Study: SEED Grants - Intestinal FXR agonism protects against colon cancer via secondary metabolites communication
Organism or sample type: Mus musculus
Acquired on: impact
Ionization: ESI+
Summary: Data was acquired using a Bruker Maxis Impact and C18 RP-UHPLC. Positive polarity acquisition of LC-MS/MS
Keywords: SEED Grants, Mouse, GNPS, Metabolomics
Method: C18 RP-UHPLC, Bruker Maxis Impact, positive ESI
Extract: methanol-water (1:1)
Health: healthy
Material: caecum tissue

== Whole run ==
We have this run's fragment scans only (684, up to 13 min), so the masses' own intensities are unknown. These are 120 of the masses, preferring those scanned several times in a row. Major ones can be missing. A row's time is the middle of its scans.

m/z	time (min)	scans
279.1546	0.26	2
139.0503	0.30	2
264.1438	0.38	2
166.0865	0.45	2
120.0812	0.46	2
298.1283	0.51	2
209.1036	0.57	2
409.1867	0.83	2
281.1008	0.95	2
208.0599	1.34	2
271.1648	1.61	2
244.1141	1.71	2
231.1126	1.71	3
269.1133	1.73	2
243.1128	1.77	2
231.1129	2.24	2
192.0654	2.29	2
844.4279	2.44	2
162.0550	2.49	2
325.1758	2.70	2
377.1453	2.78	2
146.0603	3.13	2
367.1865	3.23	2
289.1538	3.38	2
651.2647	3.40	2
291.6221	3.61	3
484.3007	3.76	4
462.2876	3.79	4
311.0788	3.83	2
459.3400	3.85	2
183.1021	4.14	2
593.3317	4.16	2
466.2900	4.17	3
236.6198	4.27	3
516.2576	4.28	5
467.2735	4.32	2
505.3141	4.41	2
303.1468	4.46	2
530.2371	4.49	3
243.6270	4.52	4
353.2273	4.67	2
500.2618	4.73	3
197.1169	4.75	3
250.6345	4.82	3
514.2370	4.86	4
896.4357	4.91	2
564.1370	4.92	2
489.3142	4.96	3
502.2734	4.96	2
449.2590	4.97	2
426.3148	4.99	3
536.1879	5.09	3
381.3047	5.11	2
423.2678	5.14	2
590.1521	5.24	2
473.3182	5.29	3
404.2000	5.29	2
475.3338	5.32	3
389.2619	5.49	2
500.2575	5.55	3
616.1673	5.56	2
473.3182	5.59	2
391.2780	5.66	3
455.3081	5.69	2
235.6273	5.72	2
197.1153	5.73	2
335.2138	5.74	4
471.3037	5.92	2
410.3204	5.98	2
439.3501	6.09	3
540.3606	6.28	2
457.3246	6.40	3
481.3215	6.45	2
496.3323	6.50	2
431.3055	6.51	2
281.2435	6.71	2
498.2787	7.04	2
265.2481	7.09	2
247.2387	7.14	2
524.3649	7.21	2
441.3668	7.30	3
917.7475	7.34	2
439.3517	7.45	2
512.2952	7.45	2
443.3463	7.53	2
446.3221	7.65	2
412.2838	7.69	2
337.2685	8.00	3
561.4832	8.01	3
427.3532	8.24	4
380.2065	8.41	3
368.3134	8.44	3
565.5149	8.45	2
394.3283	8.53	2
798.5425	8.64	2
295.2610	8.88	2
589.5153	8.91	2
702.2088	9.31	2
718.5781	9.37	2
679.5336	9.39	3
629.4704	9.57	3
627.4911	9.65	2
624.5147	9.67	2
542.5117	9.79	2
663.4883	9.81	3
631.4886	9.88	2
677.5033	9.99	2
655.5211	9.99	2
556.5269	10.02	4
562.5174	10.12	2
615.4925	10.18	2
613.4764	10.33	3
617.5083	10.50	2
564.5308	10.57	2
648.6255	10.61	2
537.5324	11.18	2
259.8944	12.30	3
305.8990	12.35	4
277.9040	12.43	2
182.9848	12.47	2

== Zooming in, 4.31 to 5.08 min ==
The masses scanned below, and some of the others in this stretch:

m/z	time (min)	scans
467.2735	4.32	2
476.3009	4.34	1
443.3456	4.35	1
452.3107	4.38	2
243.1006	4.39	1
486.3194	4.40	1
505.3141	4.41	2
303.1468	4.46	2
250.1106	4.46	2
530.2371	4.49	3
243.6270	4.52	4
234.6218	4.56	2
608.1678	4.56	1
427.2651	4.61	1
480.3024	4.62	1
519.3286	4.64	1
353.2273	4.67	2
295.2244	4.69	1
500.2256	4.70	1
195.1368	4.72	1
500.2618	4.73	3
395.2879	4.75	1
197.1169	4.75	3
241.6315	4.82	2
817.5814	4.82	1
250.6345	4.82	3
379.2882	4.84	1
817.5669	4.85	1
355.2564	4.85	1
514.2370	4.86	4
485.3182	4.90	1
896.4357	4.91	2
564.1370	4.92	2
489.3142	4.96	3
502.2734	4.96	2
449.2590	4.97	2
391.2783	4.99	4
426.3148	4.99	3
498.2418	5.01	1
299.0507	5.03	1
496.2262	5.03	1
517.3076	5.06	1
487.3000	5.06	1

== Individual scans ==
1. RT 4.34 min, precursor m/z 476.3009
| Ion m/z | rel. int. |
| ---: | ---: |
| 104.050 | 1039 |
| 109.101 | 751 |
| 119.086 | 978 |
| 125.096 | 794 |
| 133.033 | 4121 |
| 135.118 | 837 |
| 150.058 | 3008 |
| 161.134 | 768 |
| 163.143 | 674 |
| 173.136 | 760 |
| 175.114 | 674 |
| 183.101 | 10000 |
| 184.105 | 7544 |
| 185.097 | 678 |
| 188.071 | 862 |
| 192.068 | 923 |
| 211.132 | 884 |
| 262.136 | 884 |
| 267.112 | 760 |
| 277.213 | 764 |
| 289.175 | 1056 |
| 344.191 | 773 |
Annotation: By mass alone: 163.143 C7H19N2O2+, 119.086 C9H11+, 109.101 C8H13+, 104.050 C7H6N+.

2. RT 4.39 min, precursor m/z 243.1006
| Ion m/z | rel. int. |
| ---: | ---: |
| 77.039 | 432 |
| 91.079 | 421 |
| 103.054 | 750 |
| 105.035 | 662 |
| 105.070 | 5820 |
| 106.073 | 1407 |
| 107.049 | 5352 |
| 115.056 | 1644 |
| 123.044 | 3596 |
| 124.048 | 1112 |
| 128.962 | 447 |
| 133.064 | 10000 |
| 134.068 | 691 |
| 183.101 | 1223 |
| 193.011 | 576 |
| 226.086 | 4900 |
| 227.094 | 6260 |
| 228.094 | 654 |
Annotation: [M+H]+ of C15H14O3; a weak lead is Equol, Oc1ccc(C2COc3cc(O)ccc3C2)cc1 or something close to it. Estimated probability 0.64.
Annotated peaks:
- 77.039 C6H5+
- 103.054 C8H7+
- 105.035 C7H5O+
- 105.070 C8H9+
- 107.049 C7H7O+
- 123.044 C7H7O2+
- 133.064 C9H9O+
Structure candidates for C15H14O3 [M+H]+, most likely first:
- Equol, Oc1ccc(C2COc3cc(O)ccc3C2)cc1, p=0.38
- 7,4'-Dihydroxyflavan, Oc1ccc(C2CCc3ccc(O)cc3O2)cc1, p=0.10
- 3-(3-hydroxyphenyl)-3,4-dihydro-2H-1-benzopyran-7-ol, Oc1cccc(C2COc3cc(O)ccc3C2)c1, p=0.04
- none of these, p=0.48

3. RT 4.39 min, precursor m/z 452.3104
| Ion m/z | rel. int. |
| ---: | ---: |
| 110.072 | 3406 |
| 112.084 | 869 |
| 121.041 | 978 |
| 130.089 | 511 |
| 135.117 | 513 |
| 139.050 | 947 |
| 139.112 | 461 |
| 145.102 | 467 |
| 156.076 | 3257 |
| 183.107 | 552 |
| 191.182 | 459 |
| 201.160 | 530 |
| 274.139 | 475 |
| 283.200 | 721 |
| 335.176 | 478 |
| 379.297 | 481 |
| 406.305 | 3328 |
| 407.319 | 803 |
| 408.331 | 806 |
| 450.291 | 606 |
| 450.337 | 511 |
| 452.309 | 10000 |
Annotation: Tentative composition C24H42N3O5+. Estimated probability 0.59.
Annotated peaks:
- 110.072 C5H8N3+
- 135.117 C10H15+
- 139.050 C6H7N2O2+
- 139.112 C9H15O+
- 145.102 C11H13+
- 156.076 C6H10N3O2+
- 201.160 C10H21N2O2+
- 274.139 C11H20N3O5+
- 283.200 C15H27N2O3+
- 379.297 C22H39N2O3+
- 406.305 C23H40N3O3+
- 452.309 C24H42N3O5+ (precursor)
Structure candidates for C24H41N3O5 [M+H]+, most likely first:
- O=C(O)CCCCCCCCCCCCCCCCC(=O)NC(Cc1cnc[nH]1)C(=O)O (in silico), p=0.12
- none of these, p=0.88

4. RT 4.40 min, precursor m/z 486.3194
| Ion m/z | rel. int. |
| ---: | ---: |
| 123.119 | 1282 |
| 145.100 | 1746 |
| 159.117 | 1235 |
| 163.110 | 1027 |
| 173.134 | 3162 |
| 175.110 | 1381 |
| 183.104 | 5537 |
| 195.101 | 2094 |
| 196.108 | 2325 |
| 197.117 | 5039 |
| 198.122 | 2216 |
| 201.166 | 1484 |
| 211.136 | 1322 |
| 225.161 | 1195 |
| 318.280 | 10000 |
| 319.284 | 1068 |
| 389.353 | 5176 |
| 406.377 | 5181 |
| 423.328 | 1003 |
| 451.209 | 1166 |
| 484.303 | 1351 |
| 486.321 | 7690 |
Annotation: Tentative composition C29H44NO5+. This scan alone may not settle the call. Estimated probability 0.90.
Annotated peaks:
- 145.100 C11H13+
- 159.117 C12H15+
- 173.134 C13H17+
- 183.104 C13H13N+•
- 195.101 C11H15O3+
- 197.117 C11H17O3+
- 211.136 C15H17N+•
- 318.280 C21H36NO+
- 486.321 C29H44NO5+ (precursor)

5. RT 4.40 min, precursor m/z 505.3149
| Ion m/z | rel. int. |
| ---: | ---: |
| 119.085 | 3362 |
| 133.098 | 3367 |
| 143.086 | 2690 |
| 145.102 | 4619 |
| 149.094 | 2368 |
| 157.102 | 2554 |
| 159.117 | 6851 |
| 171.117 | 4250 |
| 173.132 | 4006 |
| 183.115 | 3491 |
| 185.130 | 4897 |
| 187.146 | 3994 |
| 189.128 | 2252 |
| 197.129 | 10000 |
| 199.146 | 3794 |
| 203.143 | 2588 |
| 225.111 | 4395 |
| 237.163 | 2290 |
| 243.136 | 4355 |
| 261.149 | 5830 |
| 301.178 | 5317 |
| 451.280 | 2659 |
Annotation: Ion formula C29H45O7+; adduct and structure open. Estimated probability 0.99.
Annotated peaks:
- 119.085 C9H11+
- 143.086 C11H11+
- 145.102 C11H13+
- 157.102 C12H13+
- 159.117 C12H15+
- 171.117 C13H15+
- 173.132 C13H17+
- 189.128 C13H17O+
- 203.143 C14H19O+
- 225.111 C12H17O4+
- 237.163 C18H21+
- 261.149 C16H21O3+
- 301.178 C19H25O3+
Structure candidates for C29H44O7 [M+H]+, most likely first:
- COC(=O)CCC(C)C1CCC2C3C(OC(C)=O)CC4CC(OC(C)=O)CCC4(C)C3CC(=O)C12C, p=0.05
- COC(=O)CCC(C)C1CCC2C3C(OC(C)=O)CC4C(OC(C)=O)C(=O)CCC4(C)C3CCC12C, p=0.04
- COC(=O)CCC(C)C1CCC2C3CCC4CC(OC(C)=O)CCC4(C)C3C(=O)C(OC(C)=O)C12C, p=0.04
- none of these, p=0.87

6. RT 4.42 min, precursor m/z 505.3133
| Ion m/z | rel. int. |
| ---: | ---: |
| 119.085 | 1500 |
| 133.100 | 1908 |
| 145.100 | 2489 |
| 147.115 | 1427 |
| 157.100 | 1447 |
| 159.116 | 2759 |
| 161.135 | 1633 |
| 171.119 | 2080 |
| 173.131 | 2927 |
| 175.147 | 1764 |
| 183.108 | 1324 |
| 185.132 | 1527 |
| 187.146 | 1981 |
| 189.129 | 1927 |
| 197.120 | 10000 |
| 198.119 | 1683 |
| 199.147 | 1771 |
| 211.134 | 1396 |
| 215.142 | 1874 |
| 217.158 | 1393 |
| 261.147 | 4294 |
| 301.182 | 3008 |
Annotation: Tentative composition C29H45O7+. This scan alone may not settle the call.

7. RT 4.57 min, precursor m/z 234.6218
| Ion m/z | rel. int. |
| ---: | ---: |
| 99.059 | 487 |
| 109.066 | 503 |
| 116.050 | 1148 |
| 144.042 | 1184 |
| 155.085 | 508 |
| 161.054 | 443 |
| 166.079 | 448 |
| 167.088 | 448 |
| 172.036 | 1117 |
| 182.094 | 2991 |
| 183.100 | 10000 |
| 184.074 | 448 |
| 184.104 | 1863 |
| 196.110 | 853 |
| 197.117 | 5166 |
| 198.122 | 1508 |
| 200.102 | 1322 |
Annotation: No annotation.

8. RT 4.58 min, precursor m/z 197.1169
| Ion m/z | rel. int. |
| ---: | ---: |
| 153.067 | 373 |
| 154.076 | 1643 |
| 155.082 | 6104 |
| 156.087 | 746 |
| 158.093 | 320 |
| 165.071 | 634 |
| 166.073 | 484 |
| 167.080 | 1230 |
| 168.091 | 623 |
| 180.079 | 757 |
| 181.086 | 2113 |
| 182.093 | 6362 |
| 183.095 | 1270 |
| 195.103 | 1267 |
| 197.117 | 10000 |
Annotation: Tentative composition C14H14N+. What was isolated is the M+1 isotope of that ion.

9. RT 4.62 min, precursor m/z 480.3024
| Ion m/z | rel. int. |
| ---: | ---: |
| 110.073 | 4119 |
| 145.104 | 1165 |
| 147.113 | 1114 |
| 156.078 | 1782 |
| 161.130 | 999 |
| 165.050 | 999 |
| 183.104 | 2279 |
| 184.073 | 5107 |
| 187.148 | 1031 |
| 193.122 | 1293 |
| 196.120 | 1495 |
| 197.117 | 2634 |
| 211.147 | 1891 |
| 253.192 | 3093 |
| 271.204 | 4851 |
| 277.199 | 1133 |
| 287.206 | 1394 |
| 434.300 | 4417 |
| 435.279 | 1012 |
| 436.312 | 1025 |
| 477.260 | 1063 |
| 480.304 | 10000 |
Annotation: Mass differences fit CO2 to 436.312, CH3NO to 435.279, CH2O2 to 434.300.

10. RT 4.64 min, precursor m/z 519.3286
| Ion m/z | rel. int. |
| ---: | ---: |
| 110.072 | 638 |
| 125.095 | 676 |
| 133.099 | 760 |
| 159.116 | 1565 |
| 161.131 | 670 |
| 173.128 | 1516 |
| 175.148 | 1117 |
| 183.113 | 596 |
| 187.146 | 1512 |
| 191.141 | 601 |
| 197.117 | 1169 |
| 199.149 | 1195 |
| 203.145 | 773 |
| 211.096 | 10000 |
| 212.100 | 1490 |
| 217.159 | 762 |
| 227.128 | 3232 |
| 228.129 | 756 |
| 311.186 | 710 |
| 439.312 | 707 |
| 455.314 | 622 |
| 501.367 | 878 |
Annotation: Ion C30H47O7+, likely [M+H]+ of C30H46O7; structure open. This scan alone may not settle the call. Estimated probability 0.82.
Annotated peaks:
- 125.095 C8H13O+
- 159.116 C12H15+
- 175.148 C13H19+
- 197.117 C11H17O3+
- 199.149 C15H19+
- 211.096 C11H15O4+
- 217.159 C15H21O+
- 227.128 C12H19O4+
- 311.186 C17H27O5+
- 455.314 C29H43O4+

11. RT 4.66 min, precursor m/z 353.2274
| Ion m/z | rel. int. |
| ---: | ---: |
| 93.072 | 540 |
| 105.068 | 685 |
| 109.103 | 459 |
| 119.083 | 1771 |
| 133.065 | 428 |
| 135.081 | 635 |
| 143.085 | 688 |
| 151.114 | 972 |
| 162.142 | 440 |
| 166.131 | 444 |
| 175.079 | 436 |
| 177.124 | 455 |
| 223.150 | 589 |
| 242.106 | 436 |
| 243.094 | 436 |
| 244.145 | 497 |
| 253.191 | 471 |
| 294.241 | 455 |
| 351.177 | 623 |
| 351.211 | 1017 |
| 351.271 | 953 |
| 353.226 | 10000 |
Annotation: By mass alone: 135.081 C9H11O+.

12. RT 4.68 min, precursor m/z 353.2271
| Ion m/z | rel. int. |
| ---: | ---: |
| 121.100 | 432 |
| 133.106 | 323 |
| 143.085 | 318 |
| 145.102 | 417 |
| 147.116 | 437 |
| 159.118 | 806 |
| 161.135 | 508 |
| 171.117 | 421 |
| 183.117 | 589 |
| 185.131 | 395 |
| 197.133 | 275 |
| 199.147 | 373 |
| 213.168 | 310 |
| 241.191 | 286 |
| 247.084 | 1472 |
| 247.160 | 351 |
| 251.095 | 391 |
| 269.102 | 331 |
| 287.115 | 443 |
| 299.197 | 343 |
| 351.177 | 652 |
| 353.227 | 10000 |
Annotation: Tentative composition C18H34NaO5+. This scan alone may not settle the call.

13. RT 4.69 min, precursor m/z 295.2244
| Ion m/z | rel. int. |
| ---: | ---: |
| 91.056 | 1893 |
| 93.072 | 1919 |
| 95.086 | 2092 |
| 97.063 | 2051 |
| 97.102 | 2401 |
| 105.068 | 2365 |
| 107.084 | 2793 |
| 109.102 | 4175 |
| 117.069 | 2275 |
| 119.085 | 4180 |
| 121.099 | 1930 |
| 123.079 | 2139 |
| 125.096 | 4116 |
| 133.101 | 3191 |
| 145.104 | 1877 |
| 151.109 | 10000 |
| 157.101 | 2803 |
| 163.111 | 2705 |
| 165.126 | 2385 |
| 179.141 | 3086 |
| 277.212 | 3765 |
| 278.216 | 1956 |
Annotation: Ion formula C18H31O3+; adduct and structure open. This scan alone may not settle the call.

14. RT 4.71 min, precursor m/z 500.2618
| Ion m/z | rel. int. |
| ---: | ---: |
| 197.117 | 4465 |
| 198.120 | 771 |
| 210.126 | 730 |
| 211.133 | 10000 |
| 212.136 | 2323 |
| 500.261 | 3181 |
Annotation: [M+H]+ of C31H34N2O4; a weak lead is COC(=O)C=Cc1cccc(N(Cc2ccc(-c3ccc(N(C)C)cc3)cc2)C(=O)C2CCCOC2)c1 or something close to it. What was isolated is the M+1 isotope of that ion. Estimated probability 0.50.

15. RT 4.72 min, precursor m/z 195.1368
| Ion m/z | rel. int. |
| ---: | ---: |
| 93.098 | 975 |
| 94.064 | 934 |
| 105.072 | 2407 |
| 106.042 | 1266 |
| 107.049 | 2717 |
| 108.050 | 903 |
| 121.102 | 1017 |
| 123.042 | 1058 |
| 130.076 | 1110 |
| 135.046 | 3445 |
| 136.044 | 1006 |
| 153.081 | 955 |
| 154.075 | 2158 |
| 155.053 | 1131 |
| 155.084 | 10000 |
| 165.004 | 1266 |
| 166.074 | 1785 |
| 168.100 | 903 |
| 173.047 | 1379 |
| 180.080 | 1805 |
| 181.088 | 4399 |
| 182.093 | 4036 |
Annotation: By mass alone: 121.102 C9H13+.

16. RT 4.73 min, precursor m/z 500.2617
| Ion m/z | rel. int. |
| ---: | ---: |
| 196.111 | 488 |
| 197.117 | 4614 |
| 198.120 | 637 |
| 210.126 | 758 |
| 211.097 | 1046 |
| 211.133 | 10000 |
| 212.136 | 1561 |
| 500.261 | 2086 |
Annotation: [M+H]+ of C31H34N2O4; a weak lead is COC(=O)C=Cc1cccc(N(Cc2ccc(-c3ccc(N(C)C)cc3)cc2)C(=O)C2CCCOC2)c1 or something close to it. What was isolated is the M+1 isotope of that ion. Estimated probability 0.50.

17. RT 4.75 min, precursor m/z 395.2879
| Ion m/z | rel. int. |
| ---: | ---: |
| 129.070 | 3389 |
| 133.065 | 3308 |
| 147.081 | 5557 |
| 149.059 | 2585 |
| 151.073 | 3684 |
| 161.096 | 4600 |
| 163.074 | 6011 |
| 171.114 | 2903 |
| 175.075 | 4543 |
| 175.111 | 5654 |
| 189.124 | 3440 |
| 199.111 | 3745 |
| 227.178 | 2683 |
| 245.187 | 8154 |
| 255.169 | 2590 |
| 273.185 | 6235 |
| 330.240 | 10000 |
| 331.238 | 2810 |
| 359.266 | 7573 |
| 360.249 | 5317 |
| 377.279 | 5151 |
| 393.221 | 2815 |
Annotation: Tentative composition C22H39N2O4+. This spectrum alone may not be enough to confirm it. Estimated probability 0.52.
Annotated peaks:
- 129.070 C10H9+
- 133.065 C9H9O+
- 147.081 C10H11O+
- 149.059 C9H9O2+
- 161.096 C11H13O+
- 163.074 C10H11O2+
- 171.114 C8H15N2O2+
- 175.075 C11H11O2+
- 175.111 C12H15O+
- 189.124 C8H17N2O3+
- 199.111 C14H15O+
- 245.187 C12H25N2O3+
- 255.169 C13H23N2O3+
- 331.238 C20H31N2O2+
- 377.279 C22H37N2O3+

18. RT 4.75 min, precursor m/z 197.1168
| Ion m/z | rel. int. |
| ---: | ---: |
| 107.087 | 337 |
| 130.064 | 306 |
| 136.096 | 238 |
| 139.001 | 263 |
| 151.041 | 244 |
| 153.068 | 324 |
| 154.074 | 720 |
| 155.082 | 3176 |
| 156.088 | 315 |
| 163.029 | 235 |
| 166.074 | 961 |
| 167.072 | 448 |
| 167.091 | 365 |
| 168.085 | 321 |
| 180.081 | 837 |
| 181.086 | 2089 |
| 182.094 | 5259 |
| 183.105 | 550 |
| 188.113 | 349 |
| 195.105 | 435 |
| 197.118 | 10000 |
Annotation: Tentative composition C14H14N+. What was isolated is the M+1 isotope of that ion.

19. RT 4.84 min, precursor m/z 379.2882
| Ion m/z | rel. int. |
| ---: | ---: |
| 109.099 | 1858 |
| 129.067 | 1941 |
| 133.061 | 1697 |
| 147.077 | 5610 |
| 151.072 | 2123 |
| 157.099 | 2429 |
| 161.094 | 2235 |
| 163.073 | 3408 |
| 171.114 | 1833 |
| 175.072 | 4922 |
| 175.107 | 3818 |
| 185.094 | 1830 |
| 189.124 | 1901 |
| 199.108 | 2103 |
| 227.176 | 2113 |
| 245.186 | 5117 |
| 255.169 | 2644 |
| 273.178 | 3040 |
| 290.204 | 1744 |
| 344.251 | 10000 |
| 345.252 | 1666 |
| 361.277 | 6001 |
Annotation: Mass differences fit H2O to 361.277, H2O + NH3 to 344.251.

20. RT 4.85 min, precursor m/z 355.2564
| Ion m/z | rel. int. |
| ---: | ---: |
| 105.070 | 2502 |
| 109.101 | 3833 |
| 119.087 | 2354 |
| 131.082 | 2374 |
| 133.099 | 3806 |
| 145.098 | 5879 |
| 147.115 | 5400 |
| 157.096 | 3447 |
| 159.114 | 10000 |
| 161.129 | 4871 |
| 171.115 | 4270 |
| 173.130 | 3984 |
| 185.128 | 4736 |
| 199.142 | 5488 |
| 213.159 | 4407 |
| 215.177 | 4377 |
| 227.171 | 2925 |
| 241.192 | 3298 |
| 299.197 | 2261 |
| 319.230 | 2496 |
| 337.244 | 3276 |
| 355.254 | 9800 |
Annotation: Mass differences fit H2O to 337.244. By mass alone: 109.101 C8H13+, 105.070 C8H9+.

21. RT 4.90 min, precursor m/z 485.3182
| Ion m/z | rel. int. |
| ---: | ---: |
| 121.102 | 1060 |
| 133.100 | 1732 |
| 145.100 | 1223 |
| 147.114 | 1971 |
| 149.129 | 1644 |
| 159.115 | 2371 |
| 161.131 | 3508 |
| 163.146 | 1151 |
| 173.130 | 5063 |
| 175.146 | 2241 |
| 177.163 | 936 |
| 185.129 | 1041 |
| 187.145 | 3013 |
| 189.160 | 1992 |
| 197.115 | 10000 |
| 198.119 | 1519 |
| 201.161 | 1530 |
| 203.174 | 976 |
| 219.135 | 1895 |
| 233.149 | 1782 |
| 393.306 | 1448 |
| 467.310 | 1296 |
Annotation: Mass differences fit H2O to 467.310. By mass alone: 121.102 C9H13+.

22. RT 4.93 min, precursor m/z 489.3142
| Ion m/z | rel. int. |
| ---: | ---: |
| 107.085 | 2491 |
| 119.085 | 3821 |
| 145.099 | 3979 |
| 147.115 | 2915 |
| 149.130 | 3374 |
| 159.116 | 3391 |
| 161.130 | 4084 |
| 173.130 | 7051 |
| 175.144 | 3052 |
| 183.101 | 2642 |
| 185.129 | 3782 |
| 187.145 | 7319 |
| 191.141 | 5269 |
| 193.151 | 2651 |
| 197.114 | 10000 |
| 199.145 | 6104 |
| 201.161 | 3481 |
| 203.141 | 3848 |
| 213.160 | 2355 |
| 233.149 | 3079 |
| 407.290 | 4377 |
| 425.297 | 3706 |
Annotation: Mass differences fit CH2O2 + H2O to 425.297. By mass alone: 119.085 C9H11+.

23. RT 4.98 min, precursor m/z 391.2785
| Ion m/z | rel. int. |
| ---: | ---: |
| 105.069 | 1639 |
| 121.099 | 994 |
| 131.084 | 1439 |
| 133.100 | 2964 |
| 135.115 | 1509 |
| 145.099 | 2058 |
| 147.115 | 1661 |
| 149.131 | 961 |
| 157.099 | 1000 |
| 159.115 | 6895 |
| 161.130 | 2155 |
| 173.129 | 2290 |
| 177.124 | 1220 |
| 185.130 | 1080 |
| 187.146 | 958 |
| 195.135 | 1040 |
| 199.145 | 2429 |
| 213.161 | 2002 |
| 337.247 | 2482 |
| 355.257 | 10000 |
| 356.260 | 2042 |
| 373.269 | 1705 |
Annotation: Tentative composition C22H40NaO4+. This scan alone may not settle the call. Estimated probability 0.50.
Annotated peaks:
- 105.069 C8H9+
- 177.124 C10H18NaO+
- 195.135 C10H20NaO2+
- 373.269 C22H38NaO3+

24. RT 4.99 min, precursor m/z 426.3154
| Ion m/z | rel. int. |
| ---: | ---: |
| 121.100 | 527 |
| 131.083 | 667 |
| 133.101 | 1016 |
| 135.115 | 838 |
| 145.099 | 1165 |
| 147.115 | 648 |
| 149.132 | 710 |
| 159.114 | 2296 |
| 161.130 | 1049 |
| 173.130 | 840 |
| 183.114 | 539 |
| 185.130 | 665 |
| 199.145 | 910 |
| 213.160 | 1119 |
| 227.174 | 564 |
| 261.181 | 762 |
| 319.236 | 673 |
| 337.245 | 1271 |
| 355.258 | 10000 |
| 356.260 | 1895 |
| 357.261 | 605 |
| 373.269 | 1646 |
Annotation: By mass alone: 149.132 C11H17+, 133.101 C10H13+.

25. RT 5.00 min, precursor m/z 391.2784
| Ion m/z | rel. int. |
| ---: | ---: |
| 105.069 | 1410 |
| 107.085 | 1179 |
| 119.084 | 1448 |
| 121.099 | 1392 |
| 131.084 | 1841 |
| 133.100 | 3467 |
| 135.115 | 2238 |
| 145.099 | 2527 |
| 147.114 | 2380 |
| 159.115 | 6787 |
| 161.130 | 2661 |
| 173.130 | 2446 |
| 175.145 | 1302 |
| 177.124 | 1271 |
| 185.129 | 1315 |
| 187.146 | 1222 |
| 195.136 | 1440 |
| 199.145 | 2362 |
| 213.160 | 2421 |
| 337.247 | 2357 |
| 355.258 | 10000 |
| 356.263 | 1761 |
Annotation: Tentative composition C22H40NaO4+. This scan alone may not settle the call. Estimated probability 0.51.
Annotated peaks:
- 105.069 C8H9+
- 107.085 C8H11+
- 177.124 C10H18NaO+
- 195.136 C10H20NaO2+

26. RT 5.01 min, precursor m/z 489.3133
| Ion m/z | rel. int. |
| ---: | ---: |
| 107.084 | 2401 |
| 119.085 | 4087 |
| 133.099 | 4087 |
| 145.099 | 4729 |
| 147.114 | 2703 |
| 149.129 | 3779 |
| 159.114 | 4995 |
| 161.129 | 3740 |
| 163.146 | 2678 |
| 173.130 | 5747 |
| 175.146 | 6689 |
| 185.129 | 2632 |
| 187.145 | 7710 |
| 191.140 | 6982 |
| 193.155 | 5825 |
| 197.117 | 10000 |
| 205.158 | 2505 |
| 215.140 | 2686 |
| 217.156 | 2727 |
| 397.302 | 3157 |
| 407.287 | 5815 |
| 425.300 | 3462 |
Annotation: Mass differences fit CH2O2 + H2O to 425.300. By mass alone: 119.085 C9H11+.

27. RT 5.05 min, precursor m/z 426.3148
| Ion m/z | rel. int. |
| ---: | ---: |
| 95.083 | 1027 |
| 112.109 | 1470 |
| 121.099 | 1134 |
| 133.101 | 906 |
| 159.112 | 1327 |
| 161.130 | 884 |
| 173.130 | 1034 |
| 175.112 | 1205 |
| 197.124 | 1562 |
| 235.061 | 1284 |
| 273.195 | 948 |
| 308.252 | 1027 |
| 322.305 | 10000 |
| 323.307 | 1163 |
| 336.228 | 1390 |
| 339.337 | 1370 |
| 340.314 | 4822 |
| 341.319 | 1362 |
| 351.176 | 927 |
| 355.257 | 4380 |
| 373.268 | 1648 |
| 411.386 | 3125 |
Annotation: Mass differences fit C3H2O3 to 340.314. By mass alone: 133.101 C10H13+.

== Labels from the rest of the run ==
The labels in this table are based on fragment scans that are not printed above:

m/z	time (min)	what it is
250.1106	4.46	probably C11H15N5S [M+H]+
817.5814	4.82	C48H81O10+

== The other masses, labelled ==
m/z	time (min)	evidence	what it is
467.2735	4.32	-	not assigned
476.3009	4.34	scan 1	not assigned
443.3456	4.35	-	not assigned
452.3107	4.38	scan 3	tentatively C24H42N3O5+
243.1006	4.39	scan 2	tentatively Equol or an isomer, C15H14O3 [M+H]+
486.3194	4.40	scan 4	tentatively C29H44NO5+
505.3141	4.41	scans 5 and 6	C29H45O7+
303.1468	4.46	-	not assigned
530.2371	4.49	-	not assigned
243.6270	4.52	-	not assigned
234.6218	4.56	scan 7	not assigned
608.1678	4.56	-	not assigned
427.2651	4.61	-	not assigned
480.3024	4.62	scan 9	not assigned
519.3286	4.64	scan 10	probably C30H46O7 [M+H]+
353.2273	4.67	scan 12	tentatively C18H34NaO5+
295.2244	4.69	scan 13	probably C18H31O3+
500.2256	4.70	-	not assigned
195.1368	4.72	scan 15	not assigned
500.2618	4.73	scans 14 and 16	perhaps an isotope peak of C31H35N2O4+
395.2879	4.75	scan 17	tentatively C22H39N2O4+
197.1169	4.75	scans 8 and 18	perhaps an isotope peak of C14H14N+
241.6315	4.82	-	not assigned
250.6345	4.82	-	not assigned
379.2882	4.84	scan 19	not assigned
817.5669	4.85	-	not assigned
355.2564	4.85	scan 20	not assigned
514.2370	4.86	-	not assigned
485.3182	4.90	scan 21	not assigned
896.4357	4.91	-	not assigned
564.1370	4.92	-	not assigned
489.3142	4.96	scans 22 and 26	not assigned
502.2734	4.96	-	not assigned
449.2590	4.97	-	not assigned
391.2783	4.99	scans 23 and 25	tentatively C22H40NaO4+
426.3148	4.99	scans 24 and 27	not assigned
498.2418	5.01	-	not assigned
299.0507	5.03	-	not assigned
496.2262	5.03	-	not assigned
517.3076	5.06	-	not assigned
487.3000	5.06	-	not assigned